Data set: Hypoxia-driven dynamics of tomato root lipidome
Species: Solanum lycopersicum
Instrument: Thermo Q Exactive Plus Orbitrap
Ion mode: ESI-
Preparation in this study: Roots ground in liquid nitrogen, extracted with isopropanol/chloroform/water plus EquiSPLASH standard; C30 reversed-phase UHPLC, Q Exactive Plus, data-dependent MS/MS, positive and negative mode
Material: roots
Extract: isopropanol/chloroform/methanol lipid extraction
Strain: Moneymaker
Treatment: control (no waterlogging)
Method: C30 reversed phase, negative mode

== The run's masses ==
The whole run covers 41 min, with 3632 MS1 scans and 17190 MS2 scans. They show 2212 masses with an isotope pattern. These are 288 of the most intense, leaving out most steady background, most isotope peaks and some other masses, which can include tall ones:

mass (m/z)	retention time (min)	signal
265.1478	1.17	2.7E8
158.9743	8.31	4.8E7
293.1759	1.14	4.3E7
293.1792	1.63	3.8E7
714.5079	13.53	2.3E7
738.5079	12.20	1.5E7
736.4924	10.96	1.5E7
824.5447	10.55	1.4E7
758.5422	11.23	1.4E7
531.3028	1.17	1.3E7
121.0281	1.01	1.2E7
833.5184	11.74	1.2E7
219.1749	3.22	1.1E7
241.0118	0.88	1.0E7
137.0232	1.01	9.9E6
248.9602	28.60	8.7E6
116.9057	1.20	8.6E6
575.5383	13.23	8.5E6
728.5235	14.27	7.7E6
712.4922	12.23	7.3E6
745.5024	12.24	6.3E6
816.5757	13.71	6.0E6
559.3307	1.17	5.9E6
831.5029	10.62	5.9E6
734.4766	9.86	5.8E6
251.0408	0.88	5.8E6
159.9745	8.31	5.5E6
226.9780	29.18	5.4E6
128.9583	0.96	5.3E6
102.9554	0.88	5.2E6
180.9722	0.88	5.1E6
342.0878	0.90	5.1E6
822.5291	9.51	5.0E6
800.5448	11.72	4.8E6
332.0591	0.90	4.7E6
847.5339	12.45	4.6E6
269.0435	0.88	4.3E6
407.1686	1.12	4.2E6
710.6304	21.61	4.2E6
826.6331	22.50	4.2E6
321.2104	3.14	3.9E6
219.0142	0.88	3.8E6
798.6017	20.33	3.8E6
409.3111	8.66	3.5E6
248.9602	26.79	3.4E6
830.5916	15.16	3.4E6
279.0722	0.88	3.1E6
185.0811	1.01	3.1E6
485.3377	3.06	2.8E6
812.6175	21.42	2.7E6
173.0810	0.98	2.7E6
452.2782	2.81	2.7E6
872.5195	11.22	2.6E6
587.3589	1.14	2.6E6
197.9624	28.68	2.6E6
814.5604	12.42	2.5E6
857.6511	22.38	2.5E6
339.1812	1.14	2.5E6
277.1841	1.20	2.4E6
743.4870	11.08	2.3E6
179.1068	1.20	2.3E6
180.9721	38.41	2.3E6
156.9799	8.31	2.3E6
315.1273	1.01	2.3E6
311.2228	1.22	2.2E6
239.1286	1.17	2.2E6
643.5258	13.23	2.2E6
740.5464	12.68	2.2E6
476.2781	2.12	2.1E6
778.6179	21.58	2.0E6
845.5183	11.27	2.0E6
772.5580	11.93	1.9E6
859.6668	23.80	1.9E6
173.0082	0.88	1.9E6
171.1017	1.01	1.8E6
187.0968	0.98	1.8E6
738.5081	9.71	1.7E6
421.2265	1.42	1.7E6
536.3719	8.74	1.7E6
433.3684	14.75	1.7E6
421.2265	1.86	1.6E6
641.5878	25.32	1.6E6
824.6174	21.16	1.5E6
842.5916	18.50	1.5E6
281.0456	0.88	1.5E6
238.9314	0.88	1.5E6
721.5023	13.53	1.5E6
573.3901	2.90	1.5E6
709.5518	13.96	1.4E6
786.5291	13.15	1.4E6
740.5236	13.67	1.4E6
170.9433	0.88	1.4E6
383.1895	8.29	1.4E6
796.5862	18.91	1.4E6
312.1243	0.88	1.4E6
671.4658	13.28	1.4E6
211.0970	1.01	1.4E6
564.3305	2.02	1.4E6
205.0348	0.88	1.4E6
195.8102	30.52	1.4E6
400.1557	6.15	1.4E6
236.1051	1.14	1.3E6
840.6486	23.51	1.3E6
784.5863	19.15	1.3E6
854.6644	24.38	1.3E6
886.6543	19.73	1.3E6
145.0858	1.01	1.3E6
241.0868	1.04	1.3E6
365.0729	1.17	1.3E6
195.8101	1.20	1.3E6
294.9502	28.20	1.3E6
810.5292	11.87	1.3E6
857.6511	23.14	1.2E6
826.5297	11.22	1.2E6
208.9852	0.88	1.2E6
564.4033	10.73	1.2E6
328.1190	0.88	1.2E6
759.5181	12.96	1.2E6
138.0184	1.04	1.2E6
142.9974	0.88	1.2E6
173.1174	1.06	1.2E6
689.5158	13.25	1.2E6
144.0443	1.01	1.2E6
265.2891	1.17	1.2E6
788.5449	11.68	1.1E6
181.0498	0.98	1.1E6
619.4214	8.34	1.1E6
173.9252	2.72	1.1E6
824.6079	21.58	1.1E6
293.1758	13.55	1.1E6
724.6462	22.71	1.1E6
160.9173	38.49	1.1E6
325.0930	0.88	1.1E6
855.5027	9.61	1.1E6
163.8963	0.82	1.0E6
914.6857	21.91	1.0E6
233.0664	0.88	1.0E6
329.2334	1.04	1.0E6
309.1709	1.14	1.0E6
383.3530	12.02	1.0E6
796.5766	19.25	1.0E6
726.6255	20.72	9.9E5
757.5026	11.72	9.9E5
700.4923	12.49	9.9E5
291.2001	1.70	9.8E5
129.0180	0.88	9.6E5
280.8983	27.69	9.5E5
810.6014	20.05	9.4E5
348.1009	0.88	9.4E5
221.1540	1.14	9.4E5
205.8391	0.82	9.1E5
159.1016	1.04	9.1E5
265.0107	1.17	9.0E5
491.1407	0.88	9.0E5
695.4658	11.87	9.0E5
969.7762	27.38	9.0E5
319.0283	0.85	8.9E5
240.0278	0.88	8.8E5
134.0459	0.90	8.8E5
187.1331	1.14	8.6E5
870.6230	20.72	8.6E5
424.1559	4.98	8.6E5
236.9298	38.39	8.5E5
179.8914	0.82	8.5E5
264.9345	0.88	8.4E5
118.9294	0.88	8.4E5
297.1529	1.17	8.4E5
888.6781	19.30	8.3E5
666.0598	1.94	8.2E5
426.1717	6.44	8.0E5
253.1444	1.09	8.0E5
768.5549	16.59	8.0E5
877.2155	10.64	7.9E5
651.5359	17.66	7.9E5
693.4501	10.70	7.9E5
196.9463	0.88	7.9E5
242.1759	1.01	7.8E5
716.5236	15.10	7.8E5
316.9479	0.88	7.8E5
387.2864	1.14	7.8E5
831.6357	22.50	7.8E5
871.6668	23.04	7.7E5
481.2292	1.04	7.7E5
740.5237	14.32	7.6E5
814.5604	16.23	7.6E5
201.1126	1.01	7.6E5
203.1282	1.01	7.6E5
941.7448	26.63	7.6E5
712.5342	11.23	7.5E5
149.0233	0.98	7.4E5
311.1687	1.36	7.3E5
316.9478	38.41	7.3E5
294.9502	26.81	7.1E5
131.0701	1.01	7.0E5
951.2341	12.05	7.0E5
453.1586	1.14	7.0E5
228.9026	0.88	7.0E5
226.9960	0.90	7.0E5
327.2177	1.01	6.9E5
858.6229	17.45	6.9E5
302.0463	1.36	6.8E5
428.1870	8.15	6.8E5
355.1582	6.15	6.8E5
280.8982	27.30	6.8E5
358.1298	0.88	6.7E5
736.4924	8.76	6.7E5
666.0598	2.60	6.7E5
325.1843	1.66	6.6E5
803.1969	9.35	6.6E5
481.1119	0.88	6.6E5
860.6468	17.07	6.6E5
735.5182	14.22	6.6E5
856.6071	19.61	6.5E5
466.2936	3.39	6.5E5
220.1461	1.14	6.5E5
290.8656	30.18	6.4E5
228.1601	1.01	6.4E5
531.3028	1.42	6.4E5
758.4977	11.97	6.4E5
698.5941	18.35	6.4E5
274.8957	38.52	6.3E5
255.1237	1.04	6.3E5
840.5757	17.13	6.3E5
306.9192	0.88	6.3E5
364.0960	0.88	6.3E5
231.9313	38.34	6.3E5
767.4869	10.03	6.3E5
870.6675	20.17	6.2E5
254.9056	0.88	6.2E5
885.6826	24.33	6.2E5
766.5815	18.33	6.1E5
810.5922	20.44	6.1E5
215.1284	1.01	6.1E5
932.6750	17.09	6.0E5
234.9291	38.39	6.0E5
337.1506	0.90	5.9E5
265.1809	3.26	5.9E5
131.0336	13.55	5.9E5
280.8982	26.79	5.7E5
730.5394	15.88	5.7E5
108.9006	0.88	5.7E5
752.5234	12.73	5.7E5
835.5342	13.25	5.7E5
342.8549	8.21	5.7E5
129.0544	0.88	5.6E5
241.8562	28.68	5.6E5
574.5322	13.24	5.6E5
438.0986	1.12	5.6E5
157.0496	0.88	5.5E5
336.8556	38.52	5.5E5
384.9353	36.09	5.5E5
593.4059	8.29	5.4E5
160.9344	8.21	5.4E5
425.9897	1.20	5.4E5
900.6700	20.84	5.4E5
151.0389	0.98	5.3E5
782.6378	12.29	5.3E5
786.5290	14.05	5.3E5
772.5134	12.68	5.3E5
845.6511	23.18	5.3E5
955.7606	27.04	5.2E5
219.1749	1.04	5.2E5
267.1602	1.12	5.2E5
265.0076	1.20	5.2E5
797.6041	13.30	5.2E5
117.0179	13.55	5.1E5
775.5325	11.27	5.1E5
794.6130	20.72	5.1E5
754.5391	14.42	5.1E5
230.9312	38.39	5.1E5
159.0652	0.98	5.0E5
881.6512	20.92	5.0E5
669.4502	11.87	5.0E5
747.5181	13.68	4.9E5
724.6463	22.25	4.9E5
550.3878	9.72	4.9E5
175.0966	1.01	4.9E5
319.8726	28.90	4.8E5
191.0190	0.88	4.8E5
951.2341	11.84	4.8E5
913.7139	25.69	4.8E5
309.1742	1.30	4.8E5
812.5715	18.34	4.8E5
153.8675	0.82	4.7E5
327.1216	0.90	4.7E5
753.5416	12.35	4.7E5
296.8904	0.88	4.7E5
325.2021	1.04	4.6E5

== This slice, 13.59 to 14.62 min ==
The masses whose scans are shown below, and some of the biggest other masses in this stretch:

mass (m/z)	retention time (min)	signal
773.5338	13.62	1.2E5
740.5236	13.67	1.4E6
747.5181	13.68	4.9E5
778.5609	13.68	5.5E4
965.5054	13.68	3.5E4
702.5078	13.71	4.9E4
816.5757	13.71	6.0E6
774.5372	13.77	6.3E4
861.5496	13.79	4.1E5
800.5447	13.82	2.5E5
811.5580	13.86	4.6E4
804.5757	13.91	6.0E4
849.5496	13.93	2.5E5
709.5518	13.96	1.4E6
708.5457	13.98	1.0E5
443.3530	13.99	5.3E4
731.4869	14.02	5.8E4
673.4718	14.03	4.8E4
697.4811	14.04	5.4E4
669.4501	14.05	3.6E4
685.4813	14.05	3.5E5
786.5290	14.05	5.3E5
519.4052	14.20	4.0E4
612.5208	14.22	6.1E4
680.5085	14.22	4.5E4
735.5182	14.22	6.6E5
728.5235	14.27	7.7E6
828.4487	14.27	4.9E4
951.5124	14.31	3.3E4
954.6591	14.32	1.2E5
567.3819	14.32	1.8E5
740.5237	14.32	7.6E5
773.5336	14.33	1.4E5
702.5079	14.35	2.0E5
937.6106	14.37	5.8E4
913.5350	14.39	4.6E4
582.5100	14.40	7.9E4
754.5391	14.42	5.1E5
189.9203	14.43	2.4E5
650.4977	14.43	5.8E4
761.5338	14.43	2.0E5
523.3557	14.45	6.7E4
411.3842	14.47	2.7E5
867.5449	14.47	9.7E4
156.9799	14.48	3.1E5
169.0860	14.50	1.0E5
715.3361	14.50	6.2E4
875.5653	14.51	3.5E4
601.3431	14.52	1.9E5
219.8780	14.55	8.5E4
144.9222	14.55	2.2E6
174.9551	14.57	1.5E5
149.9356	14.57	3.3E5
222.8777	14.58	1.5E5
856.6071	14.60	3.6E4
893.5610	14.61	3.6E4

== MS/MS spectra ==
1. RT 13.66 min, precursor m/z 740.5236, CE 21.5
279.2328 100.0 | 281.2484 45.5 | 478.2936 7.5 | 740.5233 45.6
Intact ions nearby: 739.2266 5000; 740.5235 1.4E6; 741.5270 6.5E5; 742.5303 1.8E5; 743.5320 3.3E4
Lipid: PE 18:1_18:2 (C41H76NO8P, [M-H]-).
Peak formulas, by exact mass: 279.2328 = C18H31O2- | 281.2484 = C18H33O2- | 478.2936 = C23H45NO7P- | 740.5233 = C41H75NO8P- (precursor)

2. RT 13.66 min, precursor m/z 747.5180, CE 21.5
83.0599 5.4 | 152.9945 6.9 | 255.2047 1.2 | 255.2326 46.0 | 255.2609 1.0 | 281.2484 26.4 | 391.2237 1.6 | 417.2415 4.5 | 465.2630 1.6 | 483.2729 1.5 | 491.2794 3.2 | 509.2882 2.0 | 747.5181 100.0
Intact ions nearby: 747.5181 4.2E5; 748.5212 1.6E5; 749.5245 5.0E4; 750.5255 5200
The fragments point to phosphatidylglycerol (or its isomer BMP): PG 16:0_18:1, C40H77O10P, [M-H]-.
Peak formulas, by exact mass: 255.2326 = C16H31O2- | 281.2484 = C18H33O2- | 417.2415 = C21H38O6P- | 509.2882 = C24H46O9P- | 747.5181 = C40H76O10P- (precursor)

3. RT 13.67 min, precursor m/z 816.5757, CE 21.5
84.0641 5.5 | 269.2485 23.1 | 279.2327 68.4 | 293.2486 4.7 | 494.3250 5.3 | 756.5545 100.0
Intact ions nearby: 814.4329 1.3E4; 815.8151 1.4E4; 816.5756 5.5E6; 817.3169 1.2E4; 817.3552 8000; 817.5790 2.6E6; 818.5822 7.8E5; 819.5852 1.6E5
[M+HCOO]- of PC 17:0_18:2, C43H82NO8P (rule-based lipid annotation).
Peak formulas, by exact mass: 269.2485 = C17H33O2- | 279.2327 = C18H31O2- | 293.2486 = C19H33O2- | 494.3250 = C24H49NO7P- | 756.5545 = C42H79NO8P-

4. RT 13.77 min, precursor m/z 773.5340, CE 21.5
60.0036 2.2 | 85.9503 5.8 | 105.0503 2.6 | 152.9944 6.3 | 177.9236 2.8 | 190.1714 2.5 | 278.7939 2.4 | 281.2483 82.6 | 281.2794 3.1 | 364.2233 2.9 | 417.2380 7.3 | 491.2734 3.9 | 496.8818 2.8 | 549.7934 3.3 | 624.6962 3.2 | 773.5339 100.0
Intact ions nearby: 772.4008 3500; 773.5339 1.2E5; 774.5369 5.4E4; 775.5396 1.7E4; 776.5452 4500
[M-H]- of PG 18:1_18:1, C42H79O10P (rule-based lipid annotation).
Peak formulas, by exact mass: 281.2483 = C18H33O2- | 773.5339 = C42H78O10P- (precursor)

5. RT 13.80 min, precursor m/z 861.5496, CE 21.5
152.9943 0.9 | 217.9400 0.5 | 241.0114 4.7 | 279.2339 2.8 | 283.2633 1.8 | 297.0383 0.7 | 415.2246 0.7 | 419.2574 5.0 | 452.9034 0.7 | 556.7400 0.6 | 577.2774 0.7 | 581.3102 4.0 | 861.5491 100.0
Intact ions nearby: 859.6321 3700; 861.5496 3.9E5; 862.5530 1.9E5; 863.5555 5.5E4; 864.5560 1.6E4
PI 18:0_18:2, C45H83O13P, [M-H]-; phosphatidylinositol by its class-specific fragments. Double-bond positions are not determined.
Peak formulas, by exact mass: 241.0114 = C6H10O8P- | 283.2633 = C18H35O2- | 297.0383 = C9H14O9P- | 415.2246 = C21H36O6P- | 419.2574 = C21H40O6P- | 577.2774 = C27H46O11P- | 581.3102 = C27H50O11P- | 861.5491 = C45H82O13P- (precursor)

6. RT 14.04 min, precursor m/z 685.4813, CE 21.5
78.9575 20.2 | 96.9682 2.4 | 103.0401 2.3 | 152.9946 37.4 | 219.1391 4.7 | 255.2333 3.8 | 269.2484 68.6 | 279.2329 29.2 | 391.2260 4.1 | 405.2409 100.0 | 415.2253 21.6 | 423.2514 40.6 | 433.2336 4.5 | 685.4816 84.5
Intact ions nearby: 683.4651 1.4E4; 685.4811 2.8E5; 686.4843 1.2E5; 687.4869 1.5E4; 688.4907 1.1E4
Lipid: PA 17:0_18:2 (C38H71O8P, [M-H]-).
Peak formulas, by exact mass: 219.1391 = C14H19O2- | 269.2484 = C17H33O2- | 279.2329 = C18H31O2- | 391.2260 = C19H36O6P- | 405.2409 = C20H38O6P- | 415.2253 = C21H36O6P- | 423.2514 = C20H40O7P- | 685.4816 = C38H70O8P- (precursor)

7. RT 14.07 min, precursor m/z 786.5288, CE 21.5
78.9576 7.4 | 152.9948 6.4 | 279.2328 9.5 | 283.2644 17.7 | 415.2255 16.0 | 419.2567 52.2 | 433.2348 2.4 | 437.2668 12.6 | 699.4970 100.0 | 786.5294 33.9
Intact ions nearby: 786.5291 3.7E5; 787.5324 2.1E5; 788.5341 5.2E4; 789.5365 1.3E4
Ion formula C42H77NO10P-; adduct and structure open. Confidence 1.00.
Peak formulas, by exact mass: 152.9948 = C3H6O5P- | 279.2328 = C18H31O2- | 283.2644 = C18H35O2- | 415.2255 = C21H36O6P- | 419.2567 = C21H40O6P- | 437.2668 = C21H42O7P- | 699.4970 = C39H72O8P- | 786.5294 = C42H77NO10P- (precursor)

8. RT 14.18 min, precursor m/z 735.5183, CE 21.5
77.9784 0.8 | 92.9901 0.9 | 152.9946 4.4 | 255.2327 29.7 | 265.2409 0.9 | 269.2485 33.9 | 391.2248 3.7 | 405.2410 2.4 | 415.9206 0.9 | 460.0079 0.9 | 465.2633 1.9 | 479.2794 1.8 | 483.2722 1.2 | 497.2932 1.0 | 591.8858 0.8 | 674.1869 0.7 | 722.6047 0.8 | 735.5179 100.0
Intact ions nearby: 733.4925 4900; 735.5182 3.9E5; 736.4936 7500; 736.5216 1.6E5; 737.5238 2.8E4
Level 3: PG 16:0_17:0 | C39H77O10P | [M-H]-. The spectrum gives chain length, not branching or attachment site.
Peak formulas, by exact mass: 255.2327 = C16H31O2- | 269.2485 = C17H33O2- | 391.2248 = C19H36O6P- | 405.2410 = C20H38O6P- | 465.2633 = C22H42O8P- | 735.5179 = C39H76O10P- (precursor)

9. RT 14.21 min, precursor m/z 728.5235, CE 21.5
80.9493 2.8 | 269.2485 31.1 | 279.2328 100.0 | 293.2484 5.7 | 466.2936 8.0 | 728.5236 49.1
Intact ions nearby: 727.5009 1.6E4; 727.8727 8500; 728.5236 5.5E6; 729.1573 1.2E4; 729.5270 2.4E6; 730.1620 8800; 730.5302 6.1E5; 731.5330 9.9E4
Level 3: PE 17:0_18:2 | C40H76NO8P | [M-H]-.
Peak formulas, by exact mass: 269.2485 = C17H33O2- | 279.2328 = C18H31O2- | 293.2484 = C19H33O2- | 466.2936 = C22H45NO7P- | 728.5236 = C40H75NO8P- (precursor)

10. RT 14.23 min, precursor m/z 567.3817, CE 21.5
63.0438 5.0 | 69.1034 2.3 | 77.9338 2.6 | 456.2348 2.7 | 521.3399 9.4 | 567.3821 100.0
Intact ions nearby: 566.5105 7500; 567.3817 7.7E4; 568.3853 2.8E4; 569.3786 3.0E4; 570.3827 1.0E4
Neutral losses: C2H6O to 521.3399. Formula: undetermined. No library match.

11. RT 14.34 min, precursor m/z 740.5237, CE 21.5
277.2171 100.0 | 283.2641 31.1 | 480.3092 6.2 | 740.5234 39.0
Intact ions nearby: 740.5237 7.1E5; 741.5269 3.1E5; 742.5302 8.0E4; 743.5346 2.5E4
phosphatidylethanolamine; PE 18:0_18:3; C41H76NO8P; [M-H]-. Double-bond positions are not determined.
Peak formulas, by exact mass: 277.2171 = C18H29O2- | 283.2641 = C18H35O2- | 480.3092 = C23H47NO7P- | 740.5234 = C41H75NO8P- (precursor)

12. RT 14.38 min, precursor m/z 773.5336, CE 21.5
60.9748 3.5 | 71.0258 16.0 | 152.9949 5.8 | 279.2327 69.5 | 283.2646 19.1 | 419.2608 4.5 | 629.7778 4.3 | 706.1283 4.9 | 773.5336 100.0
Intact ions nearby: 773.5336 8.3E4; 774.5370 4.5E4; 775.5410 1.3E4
PG 18:0_18:2, C42H79O10P, [M-H]-; phosphatidylglycerol (or its isomer BMP) by its class-specific fragments.
Peak formulas, by exact mass: 152.9949 = C3H6O5P- | 279.2327 = C18H31O2- | 283.2646 = C18H35O2- | 773.5336 = C42H78O10P- (precursor)

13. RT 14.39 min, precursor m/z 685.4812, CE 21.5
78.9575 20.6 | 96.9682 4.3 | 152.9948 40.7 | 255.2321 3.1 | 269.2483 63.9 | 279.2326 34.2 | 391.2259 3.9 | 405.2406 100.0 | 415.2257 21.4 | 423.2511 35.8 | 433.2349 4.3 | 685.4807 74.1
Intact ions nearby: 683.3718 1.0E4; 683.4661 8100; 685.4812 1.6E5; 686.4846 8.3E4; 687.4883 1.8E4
Lipid: PA 17:0_18:2 (C38H71O8P, [M-H]-).
Peak formulas, by exact mass: 152.9948 = C3H6O5P- | 269.2483 = C17H33O2- | 279.2326 = C18H31O2- | 405.2406 = C20H38O6P- | 415.2257 = C21H36O6P- | 423.2511 = C20H40O7P- | 433.2349 = C21H38O7P- | 685.4807 = C38H70O8P- (precursor)

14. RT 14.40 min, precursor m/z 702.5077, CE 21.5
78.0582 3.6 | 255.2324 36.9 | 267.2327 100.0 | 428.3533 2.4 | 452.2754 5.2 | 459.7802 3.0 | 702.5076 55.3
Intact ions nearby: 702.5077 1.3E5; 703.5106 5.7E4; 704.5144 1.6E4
Ion C38H73NO8P-, likely [M-H]- of C38H74NO8P; structure open. Confidence 0.98. Class: Glycerophospholipids.
Peak formulas, by exact mass: 255.2324 = C16H31O2- | 267.2327 = C17H31O2- | 702.5076 = C38H73NO8P- (precursor)

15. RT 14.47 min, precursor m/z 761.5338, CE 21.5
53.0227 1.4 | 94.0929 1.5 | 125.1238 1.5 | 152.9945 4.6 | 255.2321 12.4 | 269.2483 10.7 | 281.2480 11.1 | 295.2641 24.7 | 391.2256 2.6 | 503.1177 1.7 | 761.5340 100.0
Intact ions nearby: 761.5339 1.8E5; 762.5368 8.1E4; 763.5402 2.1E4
Level 3: PG 35:1 | C41H79O10P | [M-H]-.
Peak formulas, by exact mass: 255.2321 = C16H31O2- | 269.2483 = C17H33O2- | 281.2480 = C18H33O2- | 295.2641 = C19H35O2- | 391.2256 = C19H36O6P- | 761.5340 = C41H78O10P- (precursor)

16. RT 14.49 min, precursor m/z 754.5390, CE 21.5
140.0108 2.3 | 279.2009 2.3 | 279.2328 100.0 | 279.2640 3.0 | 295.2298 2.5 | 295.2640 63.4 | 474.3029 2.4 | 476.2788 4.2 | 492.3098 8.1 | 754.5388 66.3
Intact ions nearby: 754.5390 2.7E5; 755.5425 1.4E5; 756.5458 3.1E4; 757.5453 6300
The fragments point to phosphatidylethanolamine: PE 18:2_19:1, C42H78NO8P, [M-H]-.
Peak formulas, by exact mass: 279.2328 = C18H31O2- | 295.2640 = C19H35O2- | 476.2788 = C23H43NO7P- | 492.3098 = C24H47NO7P- | 754.5388 = C42H77NO8P- (precursor)

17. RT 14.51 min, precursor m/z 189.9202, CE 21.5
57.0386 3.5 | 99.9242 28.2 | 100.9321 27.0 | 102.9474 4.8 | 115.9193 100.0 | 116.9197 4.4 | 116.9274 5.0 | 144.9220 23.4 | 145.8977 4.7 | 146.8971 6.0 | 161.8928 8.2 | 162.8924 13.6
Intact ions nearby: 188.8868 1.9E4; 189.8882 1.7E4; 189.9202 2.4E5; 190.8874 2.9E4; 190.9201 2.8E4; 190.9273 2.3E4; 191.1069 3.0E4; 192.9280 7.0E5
Reads as inorganic or metal-containing ion. Confidence 0.80.

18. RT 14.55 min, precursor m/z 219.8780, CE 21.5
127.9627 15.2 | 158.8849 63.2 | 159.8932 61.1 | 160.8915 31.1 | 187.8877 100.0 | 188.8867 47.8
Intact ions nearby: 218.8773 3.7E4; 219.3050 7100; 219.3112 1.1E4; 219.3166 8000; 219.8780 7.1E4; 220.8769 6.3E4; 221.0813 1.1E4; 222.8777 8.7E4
Reads as inorganic or metal-containing ion. Confidence 0.80.

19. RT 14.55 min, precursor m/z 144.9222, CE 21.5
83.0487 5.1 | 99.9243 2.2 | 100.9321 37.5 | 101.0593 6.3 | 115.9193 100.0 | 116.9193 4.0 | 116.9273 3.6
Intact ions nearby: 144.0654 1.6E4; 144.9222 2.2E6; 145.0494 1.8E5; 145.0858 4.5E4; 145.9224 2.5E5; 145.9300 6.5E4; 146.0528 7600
Reads as inorganic or metal-containing ion. Confidence 0.80.

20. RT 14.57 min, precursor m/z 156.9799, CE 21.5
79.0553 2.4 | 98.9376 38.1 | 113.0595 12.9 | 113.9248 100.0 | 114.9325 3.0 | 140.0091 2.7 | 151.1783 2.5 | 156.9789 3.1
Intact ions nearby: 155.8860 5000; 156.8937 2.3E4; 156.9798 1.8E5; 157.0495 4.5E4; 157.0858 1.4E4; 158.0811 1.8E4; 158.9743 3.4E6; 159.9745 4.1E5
Reads as inorganic or metal-containing ion. Confidence 0.80.

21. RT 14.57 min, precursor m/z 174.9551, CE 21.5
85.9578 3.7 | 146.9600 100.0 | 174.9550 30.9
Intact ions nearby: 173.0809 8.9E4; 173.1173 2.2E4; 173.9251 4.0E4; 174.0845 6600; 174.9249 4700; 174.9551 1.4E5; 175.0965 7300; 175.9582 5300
Reads as inorganic or metal-containing ion. This scan alone may not settle the call. Confidence 0.78.

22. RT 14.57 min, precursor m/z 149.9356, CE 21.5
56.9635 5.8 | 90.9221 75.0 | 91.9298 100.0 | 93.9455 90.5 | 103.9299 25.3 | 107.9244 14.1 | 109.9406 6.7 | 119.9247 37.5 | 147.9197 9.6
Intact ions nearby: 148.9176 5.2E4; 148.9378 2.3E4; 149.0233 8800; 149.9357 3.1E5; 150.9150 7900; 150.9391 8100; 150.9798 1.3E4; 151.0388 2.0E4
Reads as inorganic or metal-containing ion. Confidence 0.80.

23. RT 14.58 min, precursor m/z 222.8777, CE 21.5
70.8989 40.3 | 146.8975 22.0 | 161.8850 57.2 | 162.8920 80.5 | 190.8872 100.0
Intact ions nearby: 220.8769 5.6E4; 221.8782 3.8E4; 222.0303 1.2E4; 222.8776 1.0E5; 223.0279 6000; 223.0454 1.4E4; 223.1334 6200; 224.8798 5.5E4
Reads as inorganic or metal-containing ion. Confidence 0.80.

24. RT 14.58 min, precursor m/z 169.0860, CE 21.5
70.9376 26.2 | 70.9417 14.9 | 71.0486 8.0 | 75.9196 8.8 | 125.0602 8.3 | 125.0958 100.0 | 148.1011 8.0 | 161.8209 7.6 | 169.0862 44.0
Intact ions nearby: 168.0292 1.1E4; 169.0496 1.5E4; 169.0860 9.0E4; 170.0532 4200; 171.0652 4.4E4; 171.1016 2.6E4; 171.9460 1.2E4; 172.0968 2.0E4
Neutral losses: CO2 to 125.0958. Formula: undetermined. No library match.

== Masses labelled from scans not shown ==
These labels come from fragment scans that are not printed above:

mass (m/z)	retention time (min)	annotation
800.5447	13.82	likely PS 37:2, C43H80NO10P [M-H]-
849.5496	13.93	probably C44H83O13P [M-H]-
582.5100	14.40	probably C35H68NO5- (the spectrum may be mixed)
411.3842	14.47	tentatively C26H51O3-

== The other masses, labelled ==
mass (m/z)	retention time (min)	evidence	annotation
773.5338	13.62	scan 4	PG 18:1_18:1 or its isomer BMP, C42H79O10P [M-H]-
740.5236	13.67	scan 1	PE 18:1_18:2, C41H76NO8P [M-H]-
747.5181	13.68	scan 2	PG 16:0_18:1 or its isomer BMP, C40H77O10P [M-H]-
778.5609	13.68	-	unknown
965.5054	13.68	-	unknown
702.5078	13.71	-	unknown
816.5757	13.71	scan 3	PC 17:0_18:2, C43H82NO8P [M+HCOO]-
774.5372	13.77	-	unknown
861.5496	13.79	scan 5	PI 18:0_18:2, C45H83O13P [M-H]-
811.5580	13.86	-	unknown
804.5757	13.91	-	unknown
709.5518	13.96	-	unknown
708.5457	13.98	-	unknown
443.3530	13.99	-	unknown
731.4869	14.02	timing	probably [M+HCOO]- of the molecule that gives 685.4813 (PA 17:0_18:2)
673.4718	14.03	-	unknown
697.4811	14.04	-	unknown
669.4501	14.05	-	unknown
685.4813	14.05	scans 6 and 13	PA 17:0_18:2, C38H71O8P [M-H]-
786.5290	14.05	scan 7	C42H77NO10P-
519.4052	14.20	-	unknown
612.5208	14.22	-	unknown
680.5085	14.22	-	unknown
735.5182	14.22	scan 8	PG 16:0_17:0 or its isomer BMP, C39H77O10P [M-H]-
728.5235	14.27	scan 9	PE 17:0_18:2, C40H76NO8P [M-H]-
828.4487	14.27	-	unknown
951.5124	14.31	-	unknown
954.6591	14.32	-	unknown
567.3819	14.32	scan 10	unknown
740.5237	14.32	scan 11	PE 18:0_18:3, C41H76NO8P [M-H]-
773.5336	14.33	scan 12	PG 18:0_18:2 or its isomer BMP, C42H79O10P [M-H]-
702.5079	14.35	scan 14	probably C38H74NO8P [M-H]-
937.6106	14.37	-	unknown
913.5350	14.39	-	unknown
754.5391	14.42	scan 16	PE 18:2_19:1, C42H78NO8P [M-H]-
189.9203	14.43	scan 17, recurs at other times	probably an inorganic or metal-containing ion (perhaps background, or a peak's tail)
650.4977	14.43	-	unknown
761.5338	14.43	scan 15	PG 35:1 or its isomer BMP, C41H79O10P [M-H]-
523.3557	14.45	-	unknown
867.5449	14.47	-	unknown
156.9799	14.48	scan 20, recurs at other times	probably an inorganic or metal-containing ion (perhaps background, or a peak's tail)
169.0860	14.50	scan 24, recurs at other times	unknown (perhaps background, or a peak's tail)
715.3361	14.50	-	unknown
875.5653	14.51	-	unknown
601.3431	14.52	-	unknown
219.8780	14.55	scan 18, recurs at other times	probably an inorganic or metal-containing ion (perhaps background, or a peak's tail)
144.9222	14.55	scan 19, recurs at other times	probably an inorganic or metal-containing ion (perhaps background, or a peak's tail)
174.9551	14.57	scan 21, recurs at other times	probably an inorganic or metal-containing ion (perhaps background, or a peak's tail)
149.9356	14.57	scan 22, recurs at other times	probably an inorganic or metal-containing ion (perhaps background, or a peak's tail)
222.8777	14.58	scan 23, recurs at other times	probably an inorganic or metal-containing ion (perhaps background, or a peak's tail)
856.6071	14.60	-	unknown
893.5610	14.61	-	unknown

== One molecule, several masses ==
- At 14.05 min, 2 masses probably come from one molecule, PA 17:0_18:2 (C38H71O8P): 685.4813 [M-H]- and 731.4869 [M+HCOO]-.